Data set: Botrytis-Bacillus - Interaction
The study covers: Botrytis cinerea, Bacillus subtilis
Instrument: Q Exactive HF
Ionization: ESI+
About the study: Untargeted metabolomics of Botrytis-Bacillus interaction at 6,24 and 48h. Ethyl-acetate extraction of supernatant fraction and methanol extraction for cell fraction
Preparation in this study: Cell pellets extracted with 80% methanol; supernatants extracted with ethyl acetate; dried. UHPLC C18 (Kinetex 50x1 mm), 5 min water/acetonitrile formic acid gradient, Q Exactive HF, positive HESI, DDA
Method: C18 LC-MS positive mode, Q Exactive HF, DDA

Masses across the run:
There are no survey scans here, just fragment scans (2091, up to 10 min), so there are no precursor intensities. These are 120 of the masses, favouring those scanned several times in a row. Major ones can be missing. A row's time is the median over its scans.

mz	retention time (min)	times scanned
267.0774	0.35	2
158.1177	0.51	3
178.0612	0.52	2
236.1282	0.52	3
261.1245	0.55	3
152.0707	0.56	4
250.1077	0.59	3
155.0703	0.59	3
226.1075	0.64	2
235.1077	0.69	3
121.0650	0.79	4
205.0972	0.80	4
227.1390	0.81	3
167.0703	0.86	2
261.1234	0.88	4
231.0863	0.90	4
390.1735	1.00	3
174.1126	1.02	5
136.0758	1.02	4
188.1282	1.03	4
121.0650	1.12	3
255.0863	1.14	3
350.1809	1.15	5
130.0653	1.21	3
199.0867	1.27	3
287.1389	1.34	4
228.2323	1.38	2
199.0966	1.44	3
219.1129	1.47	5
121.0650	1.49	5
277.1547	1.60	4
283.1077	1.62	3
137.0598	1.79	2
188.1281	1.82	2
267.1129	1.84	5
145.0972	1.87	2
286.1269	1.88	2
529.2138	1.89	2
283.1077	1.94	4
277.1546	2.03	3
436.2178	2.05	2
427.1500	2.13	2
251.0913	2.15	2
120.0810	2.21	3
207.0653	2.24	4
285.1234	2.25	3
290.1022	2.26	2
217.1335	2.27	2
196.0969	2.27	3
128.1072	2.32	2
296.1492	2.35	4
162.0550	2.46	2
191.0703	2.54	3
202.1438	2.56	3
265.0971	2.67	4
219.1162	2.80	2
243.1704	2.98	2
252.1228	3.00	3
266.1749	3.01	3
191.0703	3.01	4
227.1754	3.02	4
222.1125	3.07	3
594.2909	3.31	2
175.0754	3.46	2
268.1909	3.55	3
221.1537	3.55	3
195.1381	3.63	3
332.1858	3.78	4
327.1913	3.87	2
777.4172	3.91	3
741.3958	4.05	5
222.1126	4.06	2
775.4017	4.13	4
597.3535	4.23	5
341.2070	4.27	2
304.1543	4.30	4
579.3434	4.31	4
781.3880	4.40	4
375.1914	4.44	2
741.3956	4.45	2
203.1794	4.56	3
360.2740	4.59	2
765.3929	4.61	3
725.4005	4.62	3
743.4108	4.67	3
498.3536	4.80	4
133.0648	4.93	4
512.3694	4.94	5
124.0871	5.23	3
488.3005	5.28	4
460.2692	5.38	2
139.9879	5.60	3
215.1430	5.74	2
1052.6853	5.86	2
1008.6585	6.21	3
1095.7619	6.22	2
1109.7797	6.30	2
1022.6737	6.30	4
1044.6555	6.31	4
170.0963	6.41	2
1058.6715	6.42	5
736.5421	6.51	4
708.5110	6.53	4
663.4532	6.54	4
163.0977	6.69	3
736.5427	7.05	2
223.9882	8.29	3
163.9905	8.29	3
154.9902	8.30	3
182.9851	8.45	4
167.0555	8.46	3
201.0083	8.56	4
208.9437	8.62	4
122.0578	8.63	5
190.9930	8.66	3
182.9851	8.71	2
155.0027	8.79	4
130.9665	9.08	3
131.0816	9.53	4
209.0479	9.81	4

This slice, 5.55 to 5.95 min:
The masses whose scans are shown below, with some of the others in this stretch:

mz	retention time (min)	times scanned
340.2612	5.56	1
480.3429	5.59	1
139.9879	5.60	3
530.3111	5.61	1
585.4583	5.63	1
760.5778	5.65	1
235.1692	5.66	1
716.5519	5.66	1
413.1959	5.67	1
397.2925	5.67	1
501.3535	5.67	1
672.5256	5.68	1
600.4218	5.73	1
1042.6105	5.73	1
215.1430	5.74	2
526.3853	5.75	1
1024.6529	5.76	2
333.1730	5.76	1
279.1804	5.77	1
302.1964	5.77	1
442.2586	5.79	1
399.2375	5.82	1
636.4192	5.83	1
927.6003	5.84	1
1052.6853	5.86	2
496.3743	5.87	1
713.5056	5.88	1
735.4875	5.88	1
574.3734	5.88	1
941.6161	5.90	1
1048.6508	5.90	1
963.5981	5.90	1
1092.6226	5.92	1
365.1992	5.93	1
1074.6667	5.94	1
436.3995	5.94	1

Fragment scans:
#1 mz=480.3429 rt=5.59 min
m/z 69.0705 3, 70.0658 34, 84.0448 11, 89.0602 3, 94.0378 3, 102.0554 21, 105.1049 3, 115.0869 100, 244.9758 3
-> Ion formula probably C26H46N3O5+. Another ion of the same compound would help confirm this. (p = 0.55).
Fragment ions: 115.0869 C5H11N2O+; 102.0554 C4H8NO2+; 84.0448 C4H6NO+; 70.0658 C4H8N+

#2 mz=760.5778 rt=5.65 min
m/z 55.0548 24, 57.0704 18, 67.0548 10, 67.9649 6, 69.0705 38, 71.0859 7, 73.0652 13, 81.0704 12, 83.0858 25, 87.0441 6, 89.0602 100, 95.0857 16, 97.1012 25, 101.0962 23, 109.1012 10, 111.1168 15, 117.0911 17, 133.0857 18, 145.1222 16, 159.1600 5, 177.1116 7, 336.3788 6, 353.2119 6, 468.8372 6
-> Tentatively CCCCCCCCCCCCCCOCCOCCOCCOCCOCCOCCOCCOCCOCCOCCOCCOCCO or a related isomer (C38H78O13, [M+NH4]+). (p = 0.53). Class: Organooxygen compounds.
Ranked candidates for C38H78O13 [M+NH4]+: CCCCCCCCCCCCCCOCCOCCOCCOCCOCCOCCOCCOCCOCCOCCOCCOCCO (0.13); CCCCCCCCCCC(O)COCCOCCOCCOCCOCCOCCOCCOCCOCCOCCOCCOCCCC (in silico) (0.08); none of these (0.79)
Fragment ions: 353.2119 C23H29O3+; 177.1116 C8H17O4+; 145.1222 C8H17O2+; 133.0857 C6H13O3+; 117.0911 C6H13O2+; 111.1168 C8H15+; 109.1012 C8H13+; 101.0962 C6H13O+; 97.1012 C7H13+; 95.0857 C7H11+; 89.0602 C4H9O2+; 87.0441 C4H7O2+; 83.0858 C6H11+; 81.0704 C6H9+; 73.0652 C4H9O+; 71.0859 C5H11+; 69.0705 C5H9+; 67.0548 C5H7+; 57.0704 C4H9+; 55.0548 C4H7+

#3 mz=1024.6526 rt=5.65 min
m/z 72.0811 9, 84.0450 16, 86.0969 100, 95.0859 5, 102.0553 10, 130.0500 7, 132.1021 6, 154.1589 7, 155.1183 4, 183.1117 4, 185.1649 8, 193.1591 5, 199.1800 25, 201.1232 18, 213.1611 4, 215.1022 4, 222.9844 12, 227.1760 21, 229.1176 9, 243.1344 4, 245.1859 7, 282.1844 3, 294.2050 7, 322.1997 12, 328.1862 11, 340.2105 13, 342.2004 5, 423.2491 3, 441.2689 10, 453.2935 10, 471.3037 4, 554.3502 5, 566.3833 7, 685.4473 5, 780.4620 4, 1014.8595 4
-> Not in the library, but it fragments like Surfactin B (CC(C)CCCCCCCCC1CC(=O)NC(CCC(=O)O)C(=O)NC(CC(C)C)C(=O)NC(CC(C)C)C(=O)NC(C(C)C)C(=O)NC(CC(=O)O)C(=O)NC(CC(C)C)C(=O)NC(CC(C)C)C(=O)O1) offset by +1.9793 = +O -CH2. That gives C51H89N7O14 ([M+H]+). Treat the relationship as a lead only.
Fragment ions: 685.4473 C32H65N2O13+; 453.2935 C19H41N4O8+; 340.2105 C14H26N7O3+; 245.1859 C12H25N2O3+; 243.1344 C11H19N2O4+; 227.1760 C12H23N2O2+; 215.1022 C9H15N2O4+; 213.1611 C11H21N2O2+; 201.1232 C9H17N2O3+; 199.1800 C11H23N2O+; 185.1649 C10H21N2O+; 155.1183 C8H15N2O+; 154.1589 C10H20N+; 132.1021 C6H14NO2+; 130.0500 C5H8NO3+; 102.0553 C4H8NO2+; 86.0969 C5H12N+; 84.0450 C4H6NO+

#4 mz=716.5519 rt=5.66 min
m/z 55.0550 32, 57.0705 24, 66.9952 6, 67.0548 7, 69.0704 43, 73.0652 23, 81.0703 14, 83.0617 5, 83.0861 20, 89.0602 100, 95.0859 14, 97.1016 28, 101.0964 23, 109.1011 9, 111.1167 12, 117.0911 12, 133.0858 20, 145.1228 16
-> Tentatively CCCCCCCCCCCCCCOCCOCCOCCOCCOCCOCCOCCOCCOCCOCCOCCO or a related isomer (C36H74O12, [M+NH4]+). (p = 0.51).
Ranked candidates for C36H74O12 [M+NH4]+: CCCCCCCCCCCCCCOCCOCCOCCOCCOCCOCCOCCOCCOCCOCCOCCO (0.13); none of these (0.87)
Fragment ions: 145.1228 C8H17O2+; 133.0858 C6H13O3+; 117.0911 C6H13O2+; 111.1167 C8H15+; 109.1011 C8H13+; 101.0964 C6H13O+; 97.1016 C7H13+; 95.0859 C7H11+; 89.0602 C4H9O2+; 83.0861 C6H11+; 81.0703 C6H9+; 73.0652 C4H9O+; 69.0704 C5H9+; 67.0548 C5H7+; 57.0705 C4H9+; 55.0550 C4H7+

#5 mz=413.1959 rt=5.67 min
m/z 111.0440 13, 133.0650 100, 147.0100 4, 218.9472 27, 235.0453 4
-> Ion formula probably C24H29O6+. (p = 0.62).
Fragment ions: 133.0650 C9H9O+; 111.0440 C6H7O2+

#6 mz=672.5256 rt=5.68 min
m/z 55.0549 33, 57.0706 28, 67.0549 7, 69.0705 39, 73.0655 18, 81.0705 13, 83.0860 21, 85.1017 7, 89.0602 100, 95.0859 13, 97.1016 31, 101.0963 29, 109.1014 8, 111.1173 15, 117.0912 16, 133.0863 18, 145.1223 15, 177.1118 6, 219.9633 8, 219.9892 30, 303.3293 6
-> C34H74NO11+; most likely C34H70O11 as [M+NH4]+. No structure assigned. (p = 0.79).
Ranked candidates for C34H70O11 [M+NH4]+: CCCCCCCCCCCCCCOCCOCCOCCOCCOCCOCCOCCOCCOCCOCCO (0.44); CCCCCCCCCCOCCOCCOCCOCCOCCOCCOCCOCCOCCOCCOCCCC (0.13); CCCCCCCCOCCOCCOCCOCCOCCOCCOCCOCCOCCOCCOCCCCCC (0.07); none of these (0.36)
Fragment ions: 177.1118 C8H17O4+; 145.1223 C8H17O2+; 133.0863 C6H13O3+; 117.0912 C6H13O2+; 111.1173 C8H15+; 109.1014 C8H13+; 101.0963 C6H13O+; 97.1016 C7H13+; 95.0859 C7H11+; 89.0602 C4H9O2+; 85.1017 C6H13+; 83.0860 C6H11+; 81.0705 C6H9+; 73.0655 C4H9O+; 69.0705 C5H9+; 67.0549 C5H7+; 57.0706 C4H9+; 55.0549 C4H7+

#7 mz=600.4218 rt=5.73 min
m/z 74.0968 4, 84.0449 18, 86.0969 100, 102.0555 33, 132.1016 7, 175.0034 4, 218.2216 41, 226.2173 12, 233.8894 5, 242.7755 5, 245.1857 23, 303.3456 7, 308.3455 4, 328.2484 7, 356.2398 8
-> C31H58N3O8+; most likely C31H57N3O8 as [M+H]+. No structure assigned. (p = 0.96).
Fragment ions: 356.2398 C14H34N3O7+; 328.2484 C18H34NO4+; 245.1857 C12H25N2O3+; 226.2173 C14H28NO+; 132.1016 C6H14NO2+; 102.0555 C4H8NO2+; 86.0969 C5H12N+; 84.0449 C4H6NO+; 74.0968 C4H12N+

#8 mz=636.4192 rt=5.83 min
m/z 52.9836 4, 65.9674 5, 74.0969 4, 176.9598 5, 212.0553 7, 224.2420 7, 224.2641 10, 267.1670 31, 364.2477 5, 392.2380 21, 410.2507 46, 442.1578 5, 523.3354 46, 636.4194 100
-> C32H59N3NaO8+; most likely C32H59N3O8 as [M+Na]+. No structure assigned. (p = 0.97).
Fragment ions: 636.4194 C32H59N3NaO8+ precursor; 523.3354 C26H48N2NaO7+; 392.2380 C15H35N3NaO7+; 212.0553 C9H10NO5+; 74.0969 C4H12N+

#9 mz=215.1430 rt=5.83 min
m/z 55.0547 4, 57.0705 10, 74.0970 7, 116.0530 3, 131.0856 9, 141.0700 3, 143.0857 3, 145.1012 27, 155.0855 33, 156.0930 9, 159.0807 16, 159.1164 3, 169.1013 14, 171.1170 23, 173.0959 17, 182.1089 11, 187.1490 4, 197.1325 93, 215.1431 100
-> The ion is C15H19O+. (p = 1.00).
Fragment ions: 215.1431 C15H19O+ precursor; 197.1325 C15H17+ (loss of H2O); 182.1089 C14H14+•; 173.0959 C12H13O+ (loss of C3H6); 171.1170 C13H15+ (loss of C2H4O); 169.1013 C13H13+ (loss of C2H6O); 159.0807 C11H11O+ (loss of C4H8); 155.0855 C12H11+ (loss of C3H8O); 145.1012 C11H13+ (loss of C4H6O); 131.0856 C10H11+ (loss of C5H8O); 57.0705 C4H9+; 55.0547 C4H7+

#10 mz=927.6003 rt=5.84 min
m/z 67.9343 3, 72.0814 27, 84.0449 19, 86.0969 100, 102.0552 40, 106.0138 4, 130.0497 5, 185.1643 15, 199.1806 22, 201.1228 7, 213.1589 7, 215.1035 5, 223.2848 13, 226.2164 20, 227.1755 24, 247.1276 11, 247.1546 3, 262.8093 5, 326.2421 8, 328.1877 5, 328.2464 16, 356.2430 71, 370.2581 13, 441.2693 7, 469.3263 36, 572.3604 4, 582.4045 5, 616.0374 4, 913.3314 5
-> C46H83N6O13+; most likely C46H82N6O13 as [M+H]+. No structure assigned. (p = 0.85).
Fragment ions: 572.3604 C33H50NO7+; 356.2430 C19H34NO5+; 328.1877 C15H26N3O5+; 227.1755 C12H23N2O2+; 226.2164 C14H28NO+; 199.1806 C11H23N2O+; 185.1643 C10H21N2O+; 130.0497 C5H8NO3+; 102.0552 C4H8NO2+; 86.0969 C5H12N+; 84.0449 C4H6NO+; 72.0814 C4H10N+

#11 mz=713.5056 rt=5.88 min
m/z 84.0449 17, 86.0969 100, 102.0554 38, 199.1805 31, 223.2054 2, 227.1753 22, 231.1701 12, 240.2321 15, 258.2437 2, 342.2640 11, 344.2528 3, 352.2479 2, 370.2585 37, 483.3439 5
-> C37H69N4O9+; most likely C37H68N4O9 as [M+H]+. No structure assigned. (p = 0.99). Class: Carboxylic acids and derivatives.
Ranked candidates for C37H68N4O9 [M+H]+: Gageotetrin C, CCC(C)CC(C)CCCCC(O)CC(=O)NC(CCC(=O)O)C(=O)NC(CC(C)C)C(=O)NC(CC(C)C)C(=O)NC(CC(C)C)C(=O)O (0.06); CCC(C)CC(C)CCCCCC(O)CC(=O)NC(CCC(=O)O)C(=O)NC(CC(C)C)C(=O)NC(CC(C)C)C(=O)NC(C(=O)O)C(C)C (in silico) (0.04); CCC(C)CCCCCCCCC(O)CC(=O)NC(CCC(=O)O)C(=O)NC(CC(C)C)C(=O)NC(CC(C)C)C(=O)NC(C(=O)O)C(C)C (in silico) (0.03); none of these (0.87)
Fragment ions: 483.3439 C26H47N2O6+; 370.2585 C20H36NO5+; 342.2640 C19H36NO4+; 240.2321 C15H30NO+; 231.1701 C11H23N2O3+; 227.1753 C12H23N2O2+; 199.1805 C11H23N2O+; 102.0554 C4H8NO2+; 86.0969 C5H12N+; 84.0449 C4H6NO+

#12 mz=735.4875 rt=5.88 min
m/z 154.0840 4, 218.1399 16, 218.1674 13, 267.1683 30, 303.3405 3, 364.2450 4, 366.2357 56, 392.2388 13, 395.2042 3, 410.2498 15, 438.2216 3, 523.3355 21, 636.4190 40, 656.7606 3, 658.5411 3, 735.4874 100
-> Appears at about the same time as scan 11, and the two masses fit one molecule, C37H68N4O9, as [M+H]+ there and [M+Na]+ here. So this ion is probably C37H68N4NaO9+.
Fragment ions: 735.4874 C37H68N4NaO9+ precursor; 636.4190 C32H59N3NaO8+ (loss of C5H9NO); 438.2216 C19H33N3NaO7+; 410.2498 C17H36N3O8+; 366.2357 C17H33N3NaO4+; 364.2450 C16H34N3O6+; 267.1683 C12H24N2NaO3+; 218.1674 C15H22O+•; 218.1399 C10H20NO4+; 154.0840 C6H13NNaO2+

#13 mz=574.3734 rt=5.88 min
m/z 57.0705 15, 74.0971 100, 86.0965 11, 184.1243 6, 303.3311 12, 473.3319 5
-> Low-mass fragments fit 86.0965 C5H12N+, 74.0971 C4H12N+, 57.0705 C4H9+.

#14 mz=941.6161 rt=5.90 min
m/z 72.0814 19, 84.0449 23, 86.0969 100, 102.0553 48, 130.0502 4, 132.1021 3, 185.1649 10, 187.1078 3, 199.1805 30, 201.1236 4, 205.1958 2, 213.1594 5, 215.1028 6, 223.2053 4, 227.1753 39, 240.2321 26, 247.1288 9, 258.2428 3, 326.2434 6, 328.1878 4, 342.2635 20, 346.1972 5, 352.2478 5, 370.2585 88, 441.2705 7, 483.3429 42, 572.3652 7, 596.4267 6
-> C47H85N6O13+; most likely C47H84N6O13 as [M+H]+. No structure assigned. (p = 0.92).
Fragment ions: 483.3429 C26H47N2O6+; 370.2585 C20H36NO5+; 346.1972 C15H28N3O6+; 342.2635 C19H36NO4+; 247.1288 C10H19N2O5+; 240.2321 C15H30NO+; 227.1753 C12H23N2O2+; 223.2053 C15H27O+; 215.1028 C9H15N2O4+; 213.1594 C11H21N2O2+; 199.1805 C11H23N2O+; 185.1649 C10H21N2O+; 130.0502 C5H8NO3+; 102.0553 C4H8NO2+; 86.0969 C5H12N+; 84.0449 C4H6NO+; 72.0814 C4H10N+

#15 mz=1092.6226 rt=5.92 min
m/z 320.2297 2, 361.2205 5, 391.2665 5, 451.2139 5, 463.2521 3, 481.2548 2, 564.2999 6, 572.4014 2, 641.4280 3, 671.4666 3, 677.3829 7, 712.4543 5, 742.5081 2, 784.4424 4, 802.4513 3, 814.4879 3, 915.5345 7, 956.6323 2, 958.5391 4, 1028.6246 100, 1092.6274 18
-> C52H91N7NaO14S+; most likely C52H91N7O14S as [M+Na]+. No structure assigned. Another ion of the same compound would help confirm this. (p = 0.74)

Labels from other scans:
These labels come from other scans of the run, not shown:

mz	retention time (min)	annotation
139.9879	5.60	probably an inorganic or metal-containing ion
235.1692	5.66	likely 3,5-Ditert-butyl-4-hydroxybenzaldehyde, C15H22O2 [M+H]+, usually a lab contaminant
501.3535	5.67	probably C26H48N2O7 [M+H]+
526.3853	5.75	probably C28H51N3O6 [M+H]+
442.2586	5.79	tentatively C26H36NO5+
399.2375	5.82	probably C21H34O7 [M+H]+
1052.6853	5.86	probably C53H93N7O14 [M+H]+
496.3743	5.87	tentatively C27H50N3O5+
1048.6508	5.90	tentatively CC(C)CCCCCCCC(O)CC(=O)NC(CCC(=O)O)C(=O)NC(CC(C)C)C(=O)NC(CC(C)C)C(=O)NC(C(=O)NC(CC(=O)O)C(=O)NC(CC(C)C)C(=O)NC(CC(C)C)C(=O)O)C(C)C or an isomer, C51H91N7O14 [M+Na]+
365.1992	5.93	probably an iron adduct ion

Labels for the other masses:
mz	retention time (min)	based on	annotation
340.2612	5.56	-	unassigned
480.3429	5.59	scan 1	tentatively C26H46N3O5+
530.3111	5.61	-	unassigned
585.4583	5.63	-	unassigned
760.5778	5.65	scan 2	tentatively CCCCCCCCCCCCCCOCCOCCOCCOCCOCCOCCOCCOCCOCCOCCOCCOCCO or an isomer, C38H78O13 [M+NH4]+, usually a lab contaminant
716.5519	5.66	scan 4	tentatively CCCCCCCCCCCCCCOCCOCCOCCOCCOCCOCCOCCOCCOCCOCCOCCO or an isomer, C36H74O12 [M+NH4]+, usually a lab contaminant
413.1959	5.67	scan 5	tentatively C24H29O6+
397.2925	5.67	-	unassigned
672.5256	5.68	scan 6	probably C34H70O11 [M+NH4]+
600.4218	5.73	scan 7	probably C31H57N3O8 [M+H]+
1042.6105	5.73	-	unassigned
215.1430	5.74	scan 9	C15H19O+
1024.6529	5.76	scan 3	probably C51H89N7O14 [M+H]+
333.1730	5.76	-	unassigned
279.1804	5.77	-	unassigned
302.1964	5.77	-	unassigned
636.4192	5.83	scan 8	probably C32H59N3O8 [M+Na]+
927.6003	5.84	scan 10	probably C46H82N6O13 [M+H]+
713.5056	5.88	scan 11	probably C37H68N4O9 [M+H]+
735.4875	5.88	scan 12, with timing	probably [M+Na]+ of the molecule that gives 713.5056 (C37H68N4O9)
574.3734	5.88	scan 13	unassigned
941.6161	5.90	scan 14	probably C47H84N6O13 [M+H]+
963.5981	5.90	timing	probably [M+Na]+ of the molecule that gives 941.6161 (C47H84N6O13)
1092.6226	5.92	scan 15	probably C52H91N7O14S [M+Na]+
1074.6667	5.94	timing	probably [M+Na]+ of the molecule that gives 1052.6853 (C53H93N7O14)
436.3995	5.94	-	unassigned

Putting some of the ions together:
- At 5.86 min, 2 masses probably come from one molecule, C53H93N7O14: 1052.6853 [M+H]+ and 1074.6667 [M+Na]+.
- At 5.88 min, 2 masses probably come from one molecule, C37H68N4O9: 713.5056 [M+H]+ and 735.4875 [M+Na]+.
- At 5.90 min, 2 masses probably come from one molecule, C47H84N6O13: 941.6161 [M+H]+ and 963.5981 [M+Na]+.